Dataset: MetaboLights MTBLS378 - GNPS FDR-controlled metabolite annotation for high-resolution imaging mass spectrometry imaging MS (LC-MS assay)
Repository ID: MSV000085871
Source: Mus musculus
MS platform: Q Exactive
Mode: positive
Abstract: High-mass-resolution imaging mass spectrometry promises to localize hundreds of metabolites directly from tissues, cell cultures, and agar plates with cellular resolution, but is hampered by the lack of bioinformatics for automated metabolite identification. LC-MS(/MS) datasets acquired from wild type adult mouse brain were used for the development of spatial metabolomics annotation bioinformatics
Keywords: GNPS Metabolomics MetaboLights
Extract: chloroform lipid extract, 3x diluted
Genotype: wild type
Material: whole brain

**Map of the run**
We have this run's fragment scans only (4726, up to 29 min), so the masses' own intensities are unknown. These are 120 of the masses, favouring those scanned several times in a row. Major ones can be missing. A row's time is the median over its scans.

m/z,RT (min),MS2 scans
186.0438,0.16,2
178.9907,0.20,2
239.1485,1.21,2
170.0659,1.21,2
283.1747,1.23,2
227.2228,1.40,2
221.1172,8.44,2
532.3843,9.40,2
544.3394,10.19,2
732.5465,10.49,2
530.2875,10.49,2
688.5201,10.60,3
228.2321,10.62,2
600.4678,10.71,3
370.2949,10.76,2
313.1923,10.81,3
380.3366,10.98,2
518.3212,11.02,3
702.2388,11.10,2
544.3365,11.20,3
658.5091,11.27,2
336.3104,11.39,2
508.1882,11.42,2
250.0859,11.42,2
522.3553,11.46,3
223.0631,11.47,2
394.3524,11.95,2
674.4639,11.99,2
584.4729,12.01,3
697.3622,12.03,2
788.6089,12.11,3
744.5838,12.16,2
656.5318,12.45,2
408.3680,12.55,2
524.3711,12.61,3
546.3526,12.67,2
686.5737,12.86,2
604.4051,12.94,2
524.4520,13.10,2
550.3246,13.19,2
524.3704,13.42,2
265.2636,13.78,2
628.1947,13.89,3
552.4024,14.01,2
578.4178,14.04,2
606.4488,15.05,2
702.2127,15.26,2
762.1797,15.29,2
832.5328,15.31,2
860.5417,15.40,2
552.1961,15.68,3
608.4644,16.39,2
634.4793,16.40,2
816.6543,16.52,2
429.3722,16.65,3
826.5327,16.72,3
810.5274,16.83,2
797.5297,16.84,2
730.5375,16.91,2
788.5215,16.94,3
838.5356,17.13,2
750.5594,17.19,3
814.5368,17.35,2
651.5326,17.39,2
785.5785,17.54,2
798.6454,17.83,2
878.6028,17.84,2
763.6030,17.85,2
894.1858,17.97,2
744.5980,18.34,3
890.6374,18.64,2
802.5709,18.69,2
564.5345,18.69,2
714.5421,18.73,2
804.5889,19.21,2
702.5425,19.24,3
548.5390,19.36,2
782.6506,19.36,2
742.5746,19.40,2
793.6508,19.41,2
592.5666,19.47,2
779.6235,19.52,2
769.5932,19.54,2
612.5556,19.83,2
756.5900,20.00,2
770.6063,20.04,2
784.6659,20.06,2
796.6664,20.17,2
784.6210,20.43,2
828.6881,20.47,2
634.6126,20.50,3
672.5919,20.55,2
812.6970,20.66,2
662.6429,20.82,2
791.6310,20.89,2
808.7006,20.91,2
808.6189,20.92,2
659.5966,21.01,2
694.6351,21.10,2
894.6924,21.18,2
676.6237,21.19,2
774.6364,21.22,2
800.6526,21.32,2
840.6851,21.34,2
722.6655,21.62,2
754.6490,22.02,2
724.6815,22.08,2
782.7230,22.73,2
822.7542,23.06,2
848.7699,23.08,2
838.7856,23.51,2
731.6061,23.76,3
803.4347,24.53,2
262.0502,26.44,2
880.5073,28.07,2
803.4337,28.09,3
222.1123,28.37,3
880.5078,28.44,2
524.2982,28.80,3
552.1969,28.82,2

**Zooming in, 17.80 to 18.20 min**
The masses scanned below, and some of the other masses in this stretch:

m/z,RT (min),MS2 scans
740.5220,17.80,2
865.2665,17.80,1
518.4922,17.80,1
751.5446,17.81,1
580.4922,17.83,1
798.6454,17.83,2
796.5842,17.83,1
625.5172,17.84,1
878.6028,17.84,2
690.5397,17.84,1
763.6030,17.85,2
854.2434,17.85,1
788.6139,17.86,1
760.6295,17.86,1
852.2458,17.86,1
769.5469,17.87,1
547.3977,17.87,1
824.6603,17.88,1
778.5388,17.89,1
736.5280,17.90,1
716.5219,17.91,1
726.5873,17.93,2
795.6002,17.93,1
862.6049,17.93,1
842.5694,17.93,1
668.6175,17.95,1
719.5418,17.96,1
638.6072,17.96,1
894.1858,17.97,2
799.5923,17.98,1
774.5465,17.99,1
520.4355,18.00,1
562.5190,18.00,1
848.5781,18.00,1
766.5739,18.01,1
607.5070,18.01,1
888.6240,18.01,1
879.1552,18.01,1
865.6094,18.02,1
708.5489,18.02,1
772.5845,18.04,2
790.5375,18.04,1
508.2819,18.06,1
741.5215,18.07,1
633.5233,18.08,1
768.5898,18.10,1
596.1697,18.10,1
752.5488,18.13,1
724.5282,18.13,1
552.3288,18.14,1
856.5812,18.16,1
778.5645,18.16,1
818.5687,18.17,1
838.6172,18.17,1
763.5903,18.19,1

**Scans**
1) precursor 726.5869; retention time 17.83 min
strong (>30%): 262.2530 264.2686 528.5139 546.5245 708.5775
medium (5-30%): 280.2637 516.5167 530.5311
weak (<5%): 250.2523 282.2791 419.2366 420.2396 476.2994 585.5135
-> [M+H]+ of HexCer 36:2;O2, C42H79NO8 (rule-based lipid annotation). Sum composition; the individual chains are not resolved.
Fragment ions: 708.5775 = C42H78NO7+ loss of H2O | 546.5245 = C36H68NO2+ loss of C6H12O6 | 530.5311 = C36H68NO+ loss of C6H12O7 | 528.5139 = C36H66NO+ loss of C6H14O7 | 280.2637 = C18H34NO+ | 264.2686 = C18H34N+ | 262.2530 = C18H32N+

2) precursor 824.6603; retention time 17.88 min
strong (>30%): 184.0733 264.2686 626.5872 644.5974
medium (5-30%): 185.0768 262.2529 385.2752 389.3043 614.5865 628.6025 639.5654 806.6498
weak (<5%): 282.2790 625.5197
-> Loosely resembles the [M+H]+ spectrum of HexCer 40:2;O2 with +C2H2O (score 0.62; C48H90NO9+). Mass differences fit H2O to 806.6498, C6H12O6 to 644.5974.

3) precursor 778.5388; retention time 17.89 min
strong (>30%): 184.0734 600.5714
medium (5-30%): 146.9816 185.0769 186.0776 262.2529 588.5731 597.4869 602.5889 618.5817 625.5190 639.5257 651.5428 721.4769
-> Likely formula C44H76NO8P ([M+H]+, ion C44H77NO8P+). Confidence 0.79. Likely class: Glycerophospholipids.
Fragment ions: 600.5714 = C40H74NO2+ loss of C4H3O6P | 588.5731 = C39H74NO2+ loss of C5H3O6P | 262.2529 = C18H32N+

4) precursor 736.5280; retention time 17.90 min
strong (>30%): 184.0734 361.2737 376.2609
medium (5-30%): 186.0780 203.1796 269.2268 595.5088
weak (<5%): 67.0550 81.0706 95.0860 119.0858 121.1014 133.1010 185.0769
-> The ion is C42H75NO7P+. Confidence 0.98. Likely class: Glycerophospholipids.
Fragment ions: 595.5088 = C40H67O3+ loss of C2H8NO4P | 376.2609 = C19H39NO4P+ | 361.2737 = C23H37O3+ | 269.2268 = C20H29+ | 203.1796 = C15H23+ | 95.0860 = C7H11+

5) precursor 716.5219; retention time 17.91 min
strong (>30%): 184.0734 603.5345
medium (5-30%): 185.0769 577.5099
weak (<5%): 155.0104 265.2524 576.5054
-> The ion is C39H75NO8P+. Confidence 0.99. Likely class: Glycerophospholipids.

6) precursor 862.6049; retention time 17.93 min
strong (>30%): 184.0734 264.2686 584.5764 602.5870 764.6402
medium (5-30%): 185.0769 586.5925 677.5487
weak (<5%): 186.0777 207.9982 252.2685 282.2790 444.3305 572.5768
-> Formula C46H87NO11S ([M+H]+), rings plus double bonds: 4. No structure assigned.
Fragment ions: 764.6402 = C46H86NO7+ loss of H2O4S | 677.5487 = C45H73O4+ | 602.5870 = C40H76NO2+ | 586.5925 = C40H76NO+ | 584.5764 = C40H74NO+ | 572.5768 = C39H74NO+ | 282.2790 = C18H36NO+ | 264.2686 = C18H34N+

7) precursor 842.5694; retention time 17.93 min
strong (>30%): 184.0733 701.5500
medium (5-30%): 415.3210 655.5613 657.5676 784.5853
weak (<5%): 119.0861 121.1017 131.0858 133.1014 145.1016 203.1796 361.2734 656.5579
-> Ion formula probably C49H81NO8P+. Confidence 0.77.
Fragment ions: 701.5500 = C47H73O4+ loss of C2H8NO4P | 415.3210 = C27H43O3+ | 361.2734 = C23H37O3+

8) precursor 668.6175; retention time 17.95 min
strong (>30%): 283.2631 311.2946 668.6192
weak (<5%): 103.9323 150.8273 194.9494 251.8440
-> Ion formula probably C41H82NO5+. Confidence 0.71.
Fragment ions: 668.6192 = C41H82NO5+ (precursor) | 311.2946 = C20H39O2+ | 283.2631 = C18H35O2+

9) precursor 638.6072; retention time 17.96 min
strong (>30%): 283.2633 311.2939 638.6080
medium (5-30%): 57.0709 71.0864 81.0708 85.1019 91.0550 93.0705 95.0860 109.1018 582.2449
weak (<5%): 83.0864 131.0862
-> The ion is C40H80NO4+. Confidence 0.95.
Fragment ions: 638.6080 = C40H80NO4+ (precursor) | 311.2939 = C20H39O2+ | 283.2633 = C18H35O2+ | 131.0862 = C10H11+ | 109.1018 = C8H13+ | 95.0860 = C7H11+ | 93.0705 = C7H9+ | 91.0550 = C7H7+ | 85.1019 = C6H13+ | 83.0864 = C6H11+ | 81.0708 = C6H9+ | 71.0864 = C5H11+ | 57.0709 = C4H9+

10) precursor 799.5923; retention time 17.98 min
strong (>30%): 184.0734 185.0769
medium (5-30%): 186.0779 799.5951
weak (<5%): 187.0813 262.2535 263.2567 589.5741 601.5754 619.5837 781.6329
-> Ion formula probably C42H85N2NaO8P+. This ion alone may not settle the call. Confidence 0.58.
Fragment ions: 799.5951 = C42H85N2NaO8P+ (precursor) | 601.5754 = C37H77O5+ loss of C5H8N2NaO3P

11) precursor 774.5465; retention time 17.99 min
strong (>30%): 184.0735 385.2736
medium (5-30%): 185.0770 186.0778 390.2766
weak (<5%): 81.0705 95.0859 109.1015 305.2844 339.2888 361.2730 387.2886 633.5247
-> The ion is C45H77NO7P+. Confidence 0.99. Likely class: Glycerophospholipids.
Fragment ions: 390.2766 = C20H41NO4P+ | 385.2736 = C25H37O3+

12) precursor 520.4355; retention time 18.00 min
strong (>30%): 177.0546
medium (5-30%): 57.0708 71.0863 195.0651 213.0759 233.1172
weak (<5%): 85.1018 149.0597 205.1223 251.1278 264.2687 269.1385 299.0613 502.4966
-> Likely formula C32H54O4 ([M+NH4]+, ion C32H58NO4+). Confidence 0.94.
Fragment ions: 233.1172 = C14H17O3+ | 205.1223 = C13H17O2+ | 195.0651 = C10H11O4+ | 177.0546 = C10H9O3+ | 85.1018 = C6H13+ | 71.0863 = C5H11+ | 57.0708 = C4H9+

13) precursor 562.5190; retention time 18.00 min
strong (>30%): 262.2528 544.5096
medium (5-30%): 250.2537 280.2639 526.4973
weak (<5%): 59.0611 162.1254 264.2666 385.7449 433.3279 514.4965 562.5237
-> The ion is C36H68NO3+. Confidence 1.00.
Fragment ions: 562.5237 = C36H68NO3+ (precursor) | 544.5096 = C36H66NO2+ loss of H2O | 526.4973 = C36H64NO+ loss of 2 H2O | 280.2639 = C18H34NO+ | 262.2528 = C18H32N+ | 250.2537 = C17H32N+

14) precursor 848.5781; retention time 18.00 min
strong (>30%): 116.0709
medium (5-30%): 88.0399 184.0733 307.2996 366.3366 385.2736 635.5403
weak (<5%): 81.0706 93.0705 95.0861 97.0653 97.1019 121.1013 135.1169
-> By mass alone: 116.0709 C5H10NO2+, 88.0399 C3H6NO2+.

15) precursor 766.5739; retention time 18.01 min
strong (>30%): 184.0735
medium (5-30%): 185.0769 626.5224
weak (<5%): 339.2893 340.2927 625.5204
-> [M+H]+ of PC O-36:5, C44H80NO7P (rule-based lipid annotation).

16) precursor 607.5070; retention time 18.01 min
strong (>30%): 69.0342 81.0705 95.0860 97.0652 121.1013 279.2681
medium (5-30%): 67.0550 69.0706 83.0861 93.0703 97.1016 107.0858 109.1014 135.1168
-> Ion formula probably C41H67O3+.
Fragment ions: 279.2681 = C19H35O+ | 135.1168 = C10H15+ | 121.1013 = C9H13+ | 109.1014 = C8H13+ | 107.0858 = C8H11+ | 97.1016 = C7H13+ | 97.0652 = C6H9O+ | 95.0860 = C7H11+ | 93.0703 = C7H9+ | 83.0861 = C6H11+ | 81.0705 = C6H9+ | 69.0706 = C5H9+ | 69.0342 = C4H5O+ | 67.0550 = C5H7+

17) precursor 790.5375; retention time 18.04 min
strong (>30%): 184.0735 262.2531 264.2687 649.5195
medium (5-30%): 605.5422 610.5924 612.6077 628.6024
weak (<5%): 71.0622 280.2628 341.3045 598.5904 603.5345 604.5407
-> The ion is C45H77NO8P+. Confidence 0.99. Likely class: Glycerophospholipids.
Fragment ions: 649.5195 = C43H69O4+ loss of C2H8NO4P | 610.5924 = C42H76NO+ loss of C3HO7P | 264.2687 = C18H34N+ | 262.2531 = C18H32N+

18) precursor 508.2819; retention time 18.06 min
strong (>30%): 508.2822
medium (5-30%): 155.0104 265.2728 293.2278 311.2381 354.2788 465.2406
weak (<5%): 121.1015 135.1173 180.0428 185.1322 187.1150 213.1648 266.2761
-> Ion formula probably C27H43NO6P+. This ion alone may not settle the call. Confidence 0.55.
Fragment ions: 508.2822 = C27H43NO6P+ (precursor) | 465.2406 = C25H38O6P+ loss of C2H5N | 354.2788 = C24H36NO+ loss of C3H7O5P | 311.2381 = C22H31O+ loss of C5H12NO5P | 185.1322 = C14H17+ | 180.0428 = C5H11NO4P+ | 155.0104 = C3H8O5P+ | 135.1173 = C10H15+ | 121.1015 = C9H13+

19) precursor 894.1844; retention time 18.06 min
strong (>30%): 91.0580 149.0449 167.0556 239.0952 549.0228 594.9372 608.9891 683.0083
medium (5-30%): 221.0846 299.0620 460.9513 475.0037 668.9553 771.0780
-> Reads as siloxane background ion. This scan alone may not settle the call. Confidence 0.93.

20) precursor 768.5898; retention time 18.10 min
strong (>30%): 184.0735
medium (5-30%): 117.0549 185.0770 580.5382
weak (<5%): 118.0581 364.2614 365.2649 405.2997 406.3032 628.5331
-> Level 3: PC O-36:4 | C44H82NO7P | [M+H]+.
Fragment ions: 117.0549 = C5H9O3+

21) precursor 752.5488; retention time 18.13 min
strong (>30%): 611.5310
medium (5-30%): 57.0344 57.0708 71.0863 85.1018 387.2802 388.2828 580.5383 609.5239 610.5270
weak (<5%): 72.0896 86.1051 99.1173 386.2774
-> Mass differences fit C2H8NO4P to 611.5310. By mass alone: 85.1018 C6H13+.

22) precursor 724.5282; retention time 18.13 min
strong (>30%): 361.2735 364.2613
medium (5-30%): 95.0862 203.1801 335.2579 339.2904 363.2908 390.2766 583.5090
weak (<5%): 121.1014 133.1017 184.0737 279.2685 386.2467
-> Tentatively the lipid PE O-36:5 (C41H74NO7P, [M+H]+). Confidence 0.51.
Fragment ions: 583.5090 = C39H67O3+ loss of C2H8NO4P | 390.2766 = C20H41NO4P+ | 364.2613 = C18H39NO4P+ | 363.2908 = C23H39O3+ | 361.2735 = C23H37O3+ | 339.2904 = C21H39O3+ | 335.2579 = C21H35O3+ | 279.2685 = C19H35O+ | 203.1801 = C15H23+ | 121.1014 = C9H13+ | 95.0862 = C7H11+

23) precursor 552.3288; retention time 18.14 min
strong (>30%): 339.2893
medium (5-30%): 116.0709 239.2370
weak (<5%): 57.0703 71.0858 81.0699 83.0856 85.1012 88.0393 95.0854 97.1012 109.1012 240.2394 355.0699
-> Likely formula C26H50NO9P ([M+H]+, ion C26H51NO9P+). Confidence 0.91. Likely class: Glycerophospholipids.
Possible structures for C26H50NO9P [M+H]+ (probability): CCCCCCCCC=CCCCCCCCC(=O)OCC(COCC)OP(=O)(O)OCC(N)C(=O)O: 0.06 | CCCCCCCCC=CCCCCCCCC(=O)OCC(O)COP(=O)(O)OCC(N)C(=O)OCC (in silico): 0.04 | none of these: 0.90
Fragment ions: 339.2893 = C21H39O3+ | 239.2370 = C16H31O+ | 116.0709 = C5H10NO2+

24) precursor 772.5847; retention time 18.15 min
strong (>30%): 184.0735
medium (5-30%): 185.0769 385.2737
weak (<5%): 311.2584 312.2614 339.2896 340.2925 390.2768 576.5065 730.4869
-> The ion is C43H83NO8P+. Confidence 0.99. Likely class: Glycerophospholipids.
Fragment ions: 390.2768 = C20H41NO4P+ | 385.2737 = C25H37O3+

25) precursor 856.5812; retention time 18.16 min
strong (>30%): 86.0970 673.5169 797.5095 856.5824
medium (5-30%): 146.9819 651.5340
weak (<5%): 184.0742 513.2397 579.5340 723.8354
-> Likely formula C48H84NO8P ([M+Na]+, ion C48H84NNaO8P+). Confidence 0.86. Likely class: Glycerophospholipids.
Fragment ions: 856.5824 = C48H84NNaO8P+ (precursor) | 797.5095 = C45H75NaO8P+ loss of C3H9N | 146.9819 = C2H5NaO4P+ | 86.0970 = C5H12N+

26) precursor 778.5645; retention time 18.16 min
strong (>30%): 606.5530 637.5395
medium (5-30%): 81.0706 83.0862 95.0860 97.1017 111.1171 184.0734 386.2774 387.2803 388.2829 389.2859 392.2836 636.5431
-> By mass alone: 111.1171 C8H15+, 97.1017 C7H13+, 95.0860 C7H11+, 83.0862 C6H11+, 81.0706 C6H9+.

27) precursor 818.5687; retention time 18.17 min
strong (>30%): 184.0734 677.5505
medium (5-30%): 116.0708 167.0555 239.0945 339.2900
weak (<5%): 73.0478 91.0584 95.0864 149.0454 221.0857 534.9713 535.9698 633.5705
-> The ion is C47H81NO8P+. Confidence 0.95. Likely class: Glycerophospholipids.
Fragment ions: 677.5505 = C45H73O4+ loss of C2H8NO4P | 339.2900 = C21H39O3+ | 116.0708 = C5H10NO2+

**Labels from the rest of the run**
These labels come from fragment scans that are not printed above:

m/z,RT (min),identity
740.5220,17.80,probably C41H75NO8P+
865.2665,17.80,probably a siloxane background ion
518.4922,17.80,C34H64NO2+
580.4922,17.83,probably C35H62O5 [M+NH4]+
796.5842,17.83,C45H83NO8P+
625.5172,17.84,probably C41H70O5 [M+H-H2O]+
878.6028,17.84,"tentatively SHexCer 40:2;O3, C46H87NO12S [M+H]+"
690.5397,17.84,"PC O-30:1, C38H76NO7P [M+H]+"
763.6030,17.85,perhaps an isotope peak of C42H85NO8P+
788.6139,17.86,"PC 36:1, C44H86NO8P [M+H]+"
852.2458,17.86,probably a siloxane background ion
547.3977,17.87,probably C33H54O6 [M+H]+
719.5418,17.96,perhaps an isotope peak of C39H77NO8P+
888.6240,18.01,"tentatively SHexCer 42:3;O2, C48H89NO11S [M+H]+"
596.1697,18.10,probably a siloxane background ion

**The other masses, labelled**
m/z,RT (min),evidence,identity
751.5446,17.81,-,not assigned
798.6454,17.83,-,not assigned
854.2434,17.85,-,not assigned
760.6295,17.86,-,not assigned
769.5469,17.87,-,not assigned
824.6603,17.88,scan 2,not assigned
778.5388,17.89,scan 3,probably C44H76NO8P [M+H]+
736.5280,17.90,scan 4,C42H75NO7P+
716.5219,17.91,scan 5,C39H75NO8P+
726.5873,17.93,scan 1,"HexCer 36:2;O2, C42H79NO8 [M+H]+"
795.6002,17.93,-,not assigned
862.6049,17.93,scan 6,probably C46H87NO11S [M+H]+
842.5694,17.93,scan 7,tentatively C49H81NO8P+
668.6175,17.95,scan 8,tentatively C41H82NO5+
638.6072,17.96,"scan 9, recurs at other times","C40H80NO4+ (perhaps background, or a peak's tail)"
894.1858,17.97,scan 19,probably a siloxane background ion
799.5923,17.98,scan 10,tentatively C42H85N2NaO8P+
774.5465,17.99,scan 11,C45H77NO7P+
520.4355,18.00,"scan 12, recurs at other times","probably C32H54O4 [M+NH4]+ (perhaps background, or a peak's tail)"
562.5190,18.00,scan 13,C36H68NO3+
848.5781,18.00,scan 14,not assigned
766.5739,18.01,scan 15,"PC O-36:5, C44H80NO7P [M+H]+"
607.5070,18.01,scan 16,tentatively C41H67O3+
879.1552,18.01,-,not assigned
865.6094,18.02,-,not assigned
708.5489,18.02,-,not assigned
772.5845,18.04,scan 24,C43H83NO8P+
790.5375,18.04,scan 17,C45H77NO8P+
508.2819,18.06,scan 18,tentatively C27H43NO6P+
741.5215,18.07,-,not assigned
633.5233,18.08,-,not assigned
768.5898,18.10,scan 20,"PC O-36:4, C44H82NO7P [M+H]+"
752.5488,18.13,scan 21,not assigned
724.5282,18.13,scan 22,"tentatively PE O-36:5, C41H74NO7P [M+H]+"
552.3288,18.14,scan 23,probably C26H50NO9P [M+H]+
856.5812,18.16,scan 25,probably C48H84NO8P [M+Na]+
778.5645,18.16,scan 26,not assigned
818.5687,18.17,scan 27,C47H81NO8P+
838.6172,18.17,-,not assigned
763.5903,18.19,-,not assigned